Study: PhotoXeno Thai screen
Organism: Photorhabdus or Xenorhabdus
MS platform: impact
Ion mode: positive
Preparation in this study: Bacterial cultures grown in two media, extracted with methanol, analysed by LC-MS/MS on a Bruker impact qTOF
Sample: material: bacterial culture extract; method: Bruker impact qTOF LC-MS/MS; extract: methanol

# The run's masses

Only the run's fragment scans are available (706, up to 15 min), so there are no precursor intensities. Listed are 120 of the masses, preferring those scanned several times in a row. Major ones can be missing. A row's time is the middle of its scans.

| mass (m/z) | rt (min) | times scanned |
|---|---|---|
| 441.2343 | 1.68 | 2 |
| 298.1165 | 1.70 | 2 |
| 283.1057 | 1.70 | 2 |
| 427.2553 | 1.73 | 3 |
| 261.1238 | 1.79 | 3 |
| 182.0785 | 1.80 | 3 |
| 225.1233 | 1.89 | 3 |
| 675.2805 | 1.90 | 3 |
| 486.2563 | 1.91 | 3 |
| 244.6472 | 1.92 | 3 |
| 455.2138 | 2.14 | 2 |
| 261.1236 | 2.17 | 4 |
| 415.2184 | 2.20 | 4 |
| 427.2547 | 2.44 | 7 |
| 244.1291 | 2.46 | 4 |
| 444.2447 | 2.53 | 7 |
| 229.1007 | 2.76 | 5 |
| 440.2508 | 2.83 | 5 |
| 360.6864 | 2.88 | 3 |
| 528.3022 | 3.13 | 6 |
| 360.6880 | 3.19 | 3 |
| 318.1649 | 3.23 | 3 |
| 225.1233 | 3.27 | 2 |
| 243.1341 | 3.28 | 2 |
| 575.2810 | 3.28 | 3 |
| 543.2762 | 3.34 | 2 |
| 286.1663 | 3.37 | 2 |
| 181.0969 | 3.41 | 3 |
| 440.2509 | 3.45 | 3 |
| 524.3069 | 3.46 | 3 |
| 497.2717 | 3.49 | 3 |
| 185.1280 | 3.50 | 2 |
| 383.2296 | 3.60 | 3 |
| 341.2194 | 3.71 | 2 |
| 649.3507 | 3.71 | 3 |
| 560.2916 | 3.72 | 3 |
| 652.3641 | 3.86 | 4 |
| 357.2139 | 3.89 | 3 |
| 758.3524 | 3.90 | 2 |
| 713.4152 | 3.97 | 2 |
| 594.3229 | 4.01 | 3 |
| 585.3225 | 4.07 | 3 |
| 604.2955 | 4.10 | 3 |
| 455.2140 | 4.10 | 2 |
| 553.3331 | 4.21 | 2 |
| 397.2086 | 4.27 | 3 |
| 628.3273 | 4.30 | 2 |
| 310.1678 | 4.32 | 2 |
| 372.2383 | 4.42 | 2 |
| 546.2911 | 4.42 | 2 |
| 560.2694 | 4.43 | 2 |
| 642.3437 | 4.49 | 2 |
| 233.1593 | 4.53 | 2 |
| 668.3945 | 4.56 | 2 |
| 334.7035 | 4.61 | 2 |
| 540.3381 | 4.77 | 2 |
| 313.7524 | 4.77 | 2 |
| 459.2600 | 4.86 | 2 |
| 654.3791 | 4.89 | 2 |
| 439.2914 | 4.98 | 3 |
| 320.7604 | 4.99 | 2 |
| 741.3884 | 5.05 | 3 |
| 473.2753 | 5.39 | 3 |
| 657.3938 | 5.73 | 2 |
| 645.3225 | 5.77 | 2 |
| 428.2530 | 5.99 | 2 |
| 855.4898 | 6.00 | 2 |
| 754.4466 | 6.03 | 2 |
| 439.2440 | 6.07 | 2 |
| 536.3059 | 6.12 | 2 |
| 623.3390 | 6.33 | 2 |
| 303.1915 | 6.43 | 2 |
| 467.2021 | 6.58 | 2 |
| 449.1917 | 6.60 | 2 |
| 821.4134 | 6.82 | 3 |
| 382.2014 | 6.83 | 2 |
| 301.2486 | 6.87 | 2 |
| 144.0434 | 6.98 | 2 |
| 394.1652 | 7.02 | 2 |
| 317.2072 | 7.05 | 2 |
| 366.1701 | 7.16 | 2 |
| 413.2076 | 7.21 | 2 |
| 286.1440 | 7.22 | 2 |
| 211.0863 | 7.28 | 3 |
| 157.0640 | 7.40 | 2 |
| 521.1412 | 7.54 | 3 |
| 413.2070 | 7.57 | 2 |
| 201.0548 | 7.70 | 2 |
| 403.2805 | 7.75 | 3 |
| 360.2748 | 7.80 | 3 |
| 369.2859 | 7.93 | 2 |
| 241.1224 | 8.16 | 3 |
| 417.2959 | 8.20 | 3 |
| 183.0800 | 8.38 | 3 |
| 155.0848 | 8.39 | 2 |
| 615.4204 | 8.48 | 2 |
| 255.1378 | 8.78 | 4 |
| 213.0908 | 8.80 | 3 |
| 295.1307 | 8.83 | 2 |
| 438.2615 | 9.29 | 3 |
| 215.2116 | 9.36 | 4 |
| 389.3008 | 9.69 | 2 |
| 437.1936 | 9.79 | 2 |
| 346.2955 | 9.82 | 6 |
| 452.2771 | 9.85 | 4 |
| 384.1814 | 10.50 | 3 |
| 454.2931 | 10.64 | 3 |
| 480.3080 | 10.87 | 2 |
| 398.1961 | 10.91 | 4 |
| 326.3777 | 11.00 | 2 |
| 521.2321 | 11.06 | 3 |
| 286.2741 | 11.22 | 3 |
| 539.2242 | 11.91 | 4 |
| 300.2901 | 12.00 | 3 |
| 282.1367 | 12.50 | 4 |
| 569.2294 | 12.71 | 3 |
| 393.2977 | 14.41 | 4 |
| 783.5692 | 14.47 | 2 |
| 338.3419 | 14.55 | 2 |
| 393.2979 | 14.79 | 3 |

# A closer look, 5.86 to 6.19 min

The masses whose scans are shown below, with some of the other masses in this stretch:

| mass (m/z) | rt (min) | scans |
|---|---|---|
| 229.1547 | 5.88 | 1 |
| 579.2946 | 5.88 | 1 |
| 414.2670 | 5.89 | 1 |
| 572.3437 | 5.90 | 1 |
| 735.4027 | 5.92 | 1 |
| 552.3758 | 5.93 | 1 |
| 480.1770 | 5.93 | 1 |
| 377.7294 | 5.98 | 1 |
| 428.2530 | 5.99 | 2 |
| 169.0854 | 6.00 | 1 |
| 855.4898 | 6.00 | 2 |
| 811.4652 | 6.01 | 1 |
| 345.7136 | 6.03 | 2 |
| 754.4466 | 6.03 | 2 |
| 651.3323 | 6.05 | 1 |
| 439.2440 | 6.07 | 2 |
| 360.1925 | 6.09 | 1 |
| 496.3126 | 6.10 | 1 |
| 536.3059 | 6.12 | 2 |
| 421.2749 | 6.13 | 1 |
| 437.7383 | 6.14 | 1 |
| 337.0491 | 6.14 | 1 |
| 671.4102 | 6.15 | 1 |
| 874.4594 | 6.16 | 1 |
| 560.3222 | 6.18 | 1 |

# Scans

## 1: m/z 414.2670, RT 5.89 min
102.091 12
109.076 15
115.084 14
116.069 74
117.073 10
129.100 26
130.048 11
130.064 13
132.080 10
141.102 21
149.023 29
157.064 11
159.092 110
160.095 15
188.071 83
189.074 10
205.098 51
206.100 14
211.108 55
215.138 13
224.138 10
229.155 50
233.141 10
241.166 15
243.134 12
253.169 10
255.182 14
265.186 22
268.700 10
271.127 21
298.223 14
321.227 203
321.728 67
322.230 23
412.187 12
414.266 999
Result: Fragments with one fitting formula: 116.069 C5H10NO2+, 115.084 C5H11N2O+.

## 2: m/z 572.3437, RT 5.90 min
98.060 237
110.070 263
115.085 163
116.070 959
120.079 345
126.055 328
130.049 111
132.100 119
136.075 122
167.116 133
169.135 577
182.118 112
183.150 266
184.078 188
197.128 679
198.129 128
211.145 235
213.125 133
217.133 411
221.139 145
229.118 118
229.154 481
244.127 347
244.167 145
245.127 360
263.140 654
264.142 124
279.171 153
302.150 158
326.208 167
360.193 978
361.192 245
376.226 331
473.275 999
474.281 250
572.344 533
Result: Tentatively CC(C)CC(NC(=O)C(Cc1ccccc1)NC(=O)C1CCCN1C(=O)C1CCCN1C(=O)C(N)C(C)C)C(=O)O or a related isomer (C30H45N5O6, [M+H]+).
Fragment ions:
- 572.344 precursor
- 473.275 C25H37N4O5+ (loss of C5H9NO)
- 376.226 C25H30NO2+
- 360.193 C19H26N3O4+
- 245.127 C14H17N2O2+
- 244.167 C16H22NO+
- 244.127 C10H18N3O4+
- 229.154 C11H21N2O3+
- 217.133 C13H17N2O+
- 213.125 C15H17O+
- 211.145 C16H19+
- 197.128 C10H17N2O2+
- 182.118 C10H16NO2+
- 167.116 C9H15N2O+
- 136.075 C8H10NO+
- 132.100 C6H14NO2+
- 130.049 C5H8NO3+
- 126.055 C6H8NO2+
- 116.070 C5H10NO2+
- 115.085 C5H11N2O+
- 110.070 C5H8N3+
- 98.060 C5H8NO+
Possible structures for C30H45N5O6 [M+H]+ (probability):
- 17% CC(C)CC(NC(=O)C(Cc1ccccc1)NC(=O)C1CCCN1C(=O)C1CCCN1C(=O)C(N)C(C)C)C(=O)O
- 3% CCC(C)C(NC(=O)C(Cc1ccccc1)NC(=O)C1CCCN1C(=O)C1CCCN1C(=O)C(N)C(C)C)C(=O)O (in silico)
- 80% something else

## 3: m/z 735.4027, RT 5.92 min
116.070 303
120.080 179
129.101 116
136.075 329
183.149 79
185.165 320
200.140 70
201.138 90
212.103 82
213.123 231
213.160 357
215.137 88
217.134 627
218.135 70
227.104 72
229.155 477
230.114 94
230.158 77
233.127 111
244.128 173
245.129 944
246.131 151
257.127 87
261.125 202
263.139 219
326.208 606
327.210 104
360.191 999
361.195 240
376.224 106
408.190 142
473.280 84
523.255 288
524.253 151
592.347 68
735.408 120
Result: Tentatively CC(C)CC(N)C(=O)NC(C(=O)NC(Cc1ccc(O)cc1)C(=O)N1CCCC1C(=O)NC(Cc1ccccc1)C(=O)N1CCCC1C(=O)O)C(C)C or a related isomer (C39H54N6O8, [M+H]+). Likely class: Polypeptides.
Fragment ions:
- 735.408 precursor
- 523.255 C28H35N4O6+
- 261.125 C19H17O+
- 257.127 C15H17N2O2+
- 233.127 C13H17N2O2+
- 217.134 C13H17N2O+
- 215.137 C10H19N2O3+
- 201.138 C13H17N2+
- 185.165 C10H21N2O+
- 183.149 C10H19N2O+
- 136.075 C8H10NO+
- 129.101 C6H13N2O+
- 116.070 C5H10NO2+
Possible structures for C39H54N6O8 [M+H]+ (probability):
- 29% CC(C)CC(N)C(=O)NC(C(=O)NC(Cc1ccc(O)cc1)C(=O)N1CCCC1C(=O)NC(Cc1ccccc1)C(=O)N1CCCC1C(=O)O)C(C)C
- 71% something else

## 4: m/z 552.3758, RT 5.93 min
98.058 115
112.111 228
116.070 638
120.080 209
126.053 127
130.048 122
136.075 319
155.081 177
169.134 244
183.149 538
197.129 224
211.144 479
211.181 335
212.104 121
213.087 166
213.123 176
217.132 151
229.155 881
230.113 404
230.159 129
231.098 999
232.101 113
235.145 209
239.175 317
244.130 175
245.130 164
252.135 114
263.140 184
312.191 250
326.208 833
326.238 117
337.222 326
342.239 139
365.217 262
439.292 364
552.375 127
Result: Likely formula C28H49N5O6 ([M+H]+, ion C28H50N5O6+). This scan alone may not settle the call.
Fragment ions:
- 552.375 precursor
- 365.217 C18H29N4O4+
- 337.222 C17H29N4O3+
- 326.208 C16H28N3O4+
- 312.191 C15H26N3O4+
- 245.130 C19H17+
- 217.132 C13H17N2O+
- 213.123 C10H17N2O3+
- 211.181 C12H23N2O+
- 211.144 C11H19N2O2+
- 183.149 C10H19N2O+
- 169.134 C9H17N2O+
- 155.081 C7H11N2O2+
- 136.075 C8H10NO+
- 130.048 C5H8NO3+
- 116.070 C5H10NO2+
- 112.111 C7H14N+
Possible structures for C28H49N5O6 [M+H]+ (probability):
- 8% CC(C)CC(N)C(=O)N1CCCC1C(=O)NC(CC(C)C)C(=O)N1CCCC1C(=O)NC(CC(C)C)C(=O)O
- 3% CCC(C)C(N)C(=O)N1CCCC1C(=O)NC(C(=O)N1CCCC1C(=O)NC(C(=O)O)C(C)CC)C(C)CC (in silico)
- 89% something else

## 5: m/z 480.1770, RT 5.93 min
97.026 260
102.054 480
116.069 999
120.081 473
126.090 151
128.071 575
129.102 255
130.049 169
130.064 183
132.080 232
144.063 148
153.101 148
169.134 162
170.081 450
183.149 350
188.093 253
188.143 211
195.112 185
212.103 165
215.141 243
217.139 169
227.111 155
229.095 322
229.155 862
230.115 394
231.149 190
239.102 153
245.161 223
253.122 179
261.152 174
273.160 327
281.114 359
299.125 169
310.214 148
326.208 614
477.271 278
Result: Fragments with one fitting formula: 116.069 C5H10NO2+, 102.054 C4H8NO2+.

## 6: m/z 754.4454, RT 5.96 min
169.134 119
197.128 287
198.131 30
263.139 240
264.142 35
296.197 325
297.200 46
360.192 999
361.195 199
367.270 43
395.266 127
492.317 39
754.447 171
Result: Likely formula C39H59N7O8 ([M+H]+, ion C39H60N7O8+). Likely class: Polypeptides.
Fragment ions:
- 754.447 precursor
- 197.128 C10H17N2O2+
- 169.134 C9H17N2O+
Possible structures for C39H59N7O8 [M+H]+ (probability):
- 12% CC(C)C(N)C(=O)N1CCCC1C(=O)NC(C(=O)NC(C(=O)N1CCCC1C(=O)N1CCCC1C(=O)NC(Cc1ccccc1)C(=O)O)C(C)C)C(C)C (in silico)
- 88% something else

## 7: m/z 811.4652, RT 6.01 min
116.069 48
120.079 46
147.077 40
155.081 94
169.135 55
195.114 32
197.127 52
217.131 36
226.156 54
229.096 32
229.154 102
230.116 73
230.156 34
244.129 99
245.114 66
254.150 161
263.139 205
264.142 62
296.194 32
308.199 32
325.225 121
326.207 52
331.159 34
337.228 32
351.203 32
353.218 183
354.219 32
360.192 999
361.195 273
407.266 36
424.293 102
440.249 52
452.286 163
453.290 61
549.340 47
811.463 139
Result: Tentative composition C41H63N8O9+.
Fragment ions:
- 811.463 precursor
- 229.154 C11H21N2O3+
- 197.127 C10H17N2O2+
- 155.081 C7H11N2O2+
- 116.069 C5H10NO2+

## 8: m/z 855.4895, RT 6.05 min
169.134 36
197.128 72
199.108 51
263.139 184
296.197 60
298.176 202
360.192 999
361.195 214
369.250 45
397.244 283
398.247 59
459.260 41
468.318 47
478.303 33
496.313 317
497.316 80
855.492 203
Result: Tentatively CC(C)C(NC(=O)C(NC(=O)C1CCCN1C(=O)C(N)C(C)O)C(C)C)C(=O)NC(C(=O)N1CCCC1C(=O)N1CCCC1C(=O)NC(Cc1ccccc1)C(=O)O)C(C)C or a related isomer (C43H66N8O10, [M+H]+). Likely class: Polypeptides.
Fragment ions:
- 855.492 precursor
- 199.108 C9H15N2O3+
- 197.128 C10H17N2O2+

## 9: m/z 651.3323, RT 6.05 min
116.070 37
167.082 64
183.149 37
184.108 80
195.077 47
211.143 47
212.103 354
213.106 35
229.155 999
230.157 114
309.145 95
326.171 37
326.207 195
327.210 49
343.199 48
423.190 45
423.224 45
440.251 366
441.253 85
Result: Likely formula C30H46N6O10 ([M+H]+, ion C30H47N6O10+). This scan alone may not settle the call.
Fragment ions:
- 423.190 C17H31N2O10+
- 211.143 C11H19N2O2+
- 184.108 C8H14N3O2+
- 167.082 C8H11N2O2+

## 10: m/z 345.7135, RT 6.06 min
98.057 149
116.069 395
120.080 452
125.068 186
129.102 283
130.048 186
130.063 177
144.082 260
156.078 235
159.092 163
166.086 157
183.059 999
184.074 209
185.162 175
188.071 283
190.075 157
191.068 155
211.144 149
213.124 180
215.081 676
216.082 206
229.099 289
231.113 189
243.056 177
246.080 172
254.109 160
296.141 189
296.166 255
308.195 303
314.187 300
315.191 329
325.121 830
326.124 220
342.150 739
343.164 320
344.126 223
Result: Fragments with one fitting formula: 116.069 C5H10NO2+.

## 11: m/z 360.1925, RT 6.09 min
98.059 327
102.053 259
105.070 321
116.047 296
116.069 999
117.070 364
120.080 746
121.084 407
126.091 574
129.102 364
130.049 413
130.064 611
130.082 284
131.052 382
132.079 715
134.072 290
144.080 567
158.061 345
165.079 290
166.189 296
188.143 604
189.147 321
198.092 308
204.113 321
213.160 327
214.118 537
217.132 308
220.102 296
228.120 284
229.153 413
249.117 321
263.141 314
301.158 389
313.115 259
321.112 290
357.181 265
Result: Fragments with one fitting formula: 121.084 C5H13O3+, 116.069 C5H10NO2+, 102.053 C4H8NO2+. Formula candidates: C16H30N3O4S+, score 0.13.

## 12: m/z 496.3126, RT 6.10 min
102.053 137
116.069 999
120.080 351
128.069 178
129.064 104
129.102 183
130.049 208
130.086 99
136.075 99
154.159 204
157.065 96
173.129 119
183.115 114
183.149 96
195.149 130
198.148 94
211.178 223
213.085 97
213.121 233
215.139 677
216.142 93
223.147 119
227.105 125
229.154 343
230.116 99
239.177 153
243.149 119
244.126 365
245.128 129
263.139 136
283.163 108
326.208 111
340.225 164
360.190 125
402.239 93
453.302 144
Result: Fragments with one fitting formula: 154.159 C10H20N+, 116.069 C5H10NO2+, 102.053 C4H8NO2+.

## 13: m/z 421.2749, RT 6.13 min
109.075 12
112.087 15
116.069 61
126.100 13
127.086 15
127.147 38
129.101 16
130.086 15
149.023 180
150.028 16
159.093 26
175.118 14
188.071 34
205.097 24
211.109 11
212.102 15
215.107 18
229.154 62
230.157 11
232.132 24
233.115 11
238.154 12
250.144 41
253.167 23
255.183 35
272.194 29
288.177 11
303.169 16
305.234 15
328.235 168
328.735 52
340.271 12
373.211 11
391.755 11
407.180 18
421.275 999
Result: Fragments with one fitting formula: 127.147 C9H19+, 116.069 C5H10NO2+.

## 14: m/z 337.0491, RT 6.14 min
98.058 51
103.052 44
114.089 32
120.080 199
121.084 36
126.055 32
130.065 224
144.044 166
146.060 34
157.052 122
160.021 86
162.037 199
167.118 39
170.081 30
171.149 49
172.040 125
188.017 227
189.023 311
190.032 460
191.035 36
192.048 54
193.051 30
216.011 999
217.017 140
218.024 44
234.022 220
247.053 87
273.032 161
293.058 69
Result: Neutral losses: CH2O2 + H2O to 273.032. Formula candidates: C14H14ClN4O2S+, score 0.14; C10H13N2O11+, score 0.12.

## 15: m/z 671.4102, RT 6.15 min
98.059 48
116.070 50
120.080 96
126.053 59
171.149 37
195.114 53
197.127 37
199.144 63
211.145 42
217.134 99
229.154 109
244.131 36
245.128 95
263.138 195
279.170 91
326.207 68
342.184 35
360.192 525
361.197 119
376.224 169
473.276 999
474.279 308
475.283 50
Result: Tentatively CC(C)CC(NC(=O)C(Cc1ccccc1)NC(=O)C1CCCN1C(=O)C1CCCN1C(=O)C(NC(=O)C(N)C(C)C)C(C)C)C(=O)O or a related isomer (C35H54N6O7, [M+H]+). Likely class: Polypeptides.
Fragment ions:
- 473.276 C25H37N4O5+
- 229.154 C11H21N2O3+
- 217.134 C13H17N2O+
- 211.145 C16H19+
- 199.144 C10H19N2O2+
- 126.053 C6H8NO2+
- 116.070 C5H10NO2+
- 98.059 C5H8NO+

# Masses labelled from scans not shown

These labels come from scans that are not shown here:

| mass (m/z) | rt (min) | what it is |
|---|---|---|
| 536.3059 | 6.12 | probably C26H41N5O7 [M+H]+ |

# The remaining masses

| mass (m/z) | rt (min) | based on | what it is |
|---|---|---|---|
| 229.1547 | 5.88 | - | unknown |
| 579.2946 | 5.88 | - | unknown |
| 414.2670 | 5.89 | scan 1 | unknown |
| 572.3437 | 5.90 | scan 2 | tentatively CC(C)CC(NC(=O)C(Cc1ccccc1)NC(=O)C1CCCN1C(=O)C1CCCN1C(=O)C(N)C(C)C)C(=O)O or an isomer, C30H45N5O6 [M+H]+ |
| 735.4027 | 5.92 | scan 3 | tentatively CC(C)CC(N)C(=O)NC(C(=O)NC(Cc1ccc(O)cc1)C(=O)N1CCCC1C(=O)NC(Cc1ccccc1)C(=O)N1CCCC1C(=O)O)C(C)C or an isomer, C39H54N6O8 [M+H]+ |
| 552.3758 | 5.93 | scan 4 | probably C28H49N5O6 [M+H]+ |
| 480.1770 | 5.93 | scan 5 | unknown |
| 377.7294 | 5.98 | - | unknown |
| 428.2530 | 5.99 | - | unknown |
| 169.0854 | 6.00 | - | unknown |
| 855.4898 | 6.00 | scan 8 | tentatively CC(C)C(NC(=O)C(NC(=O)C1CCCN1C(=O)C(N)C(C)O)C(C)C)C(=O)NC(C(=O)N1CCCC1C(=O)N1CCCC1C(=O)NC(Cc1ccccc1)C(=O)O)C(C)C or an isomer, C43H66N8O10 [M+H]+ |
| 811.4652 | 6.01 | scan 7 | tentatively C41H63N8O9+ |
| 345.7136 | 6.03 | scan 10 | unknown |
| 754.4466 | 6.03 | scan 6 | probably C39H59N7O8 [M+H]+ |
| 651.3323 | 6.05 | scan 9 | probably C30H46N6O10 [M+H]+ |
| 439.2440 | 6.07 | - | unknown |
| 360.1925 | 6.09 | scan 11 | unknown |
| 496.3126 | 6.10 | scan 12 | unknown |
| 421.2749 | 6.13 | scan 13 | unknown |
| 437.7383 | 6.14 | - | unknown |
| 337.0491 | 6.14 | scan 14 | unknown |
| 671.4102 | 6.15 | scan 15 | tentatively CC(C)CC(NC(=O)C(Cc1ccccc1)NC(=O)C1CCCN1C(=O)C1CCCN1C(=O)C(NC(=O)C(N)C(C)C)C(C)C)C(=O)O or an isomer, C35H54N6O7 [M+H]+ |
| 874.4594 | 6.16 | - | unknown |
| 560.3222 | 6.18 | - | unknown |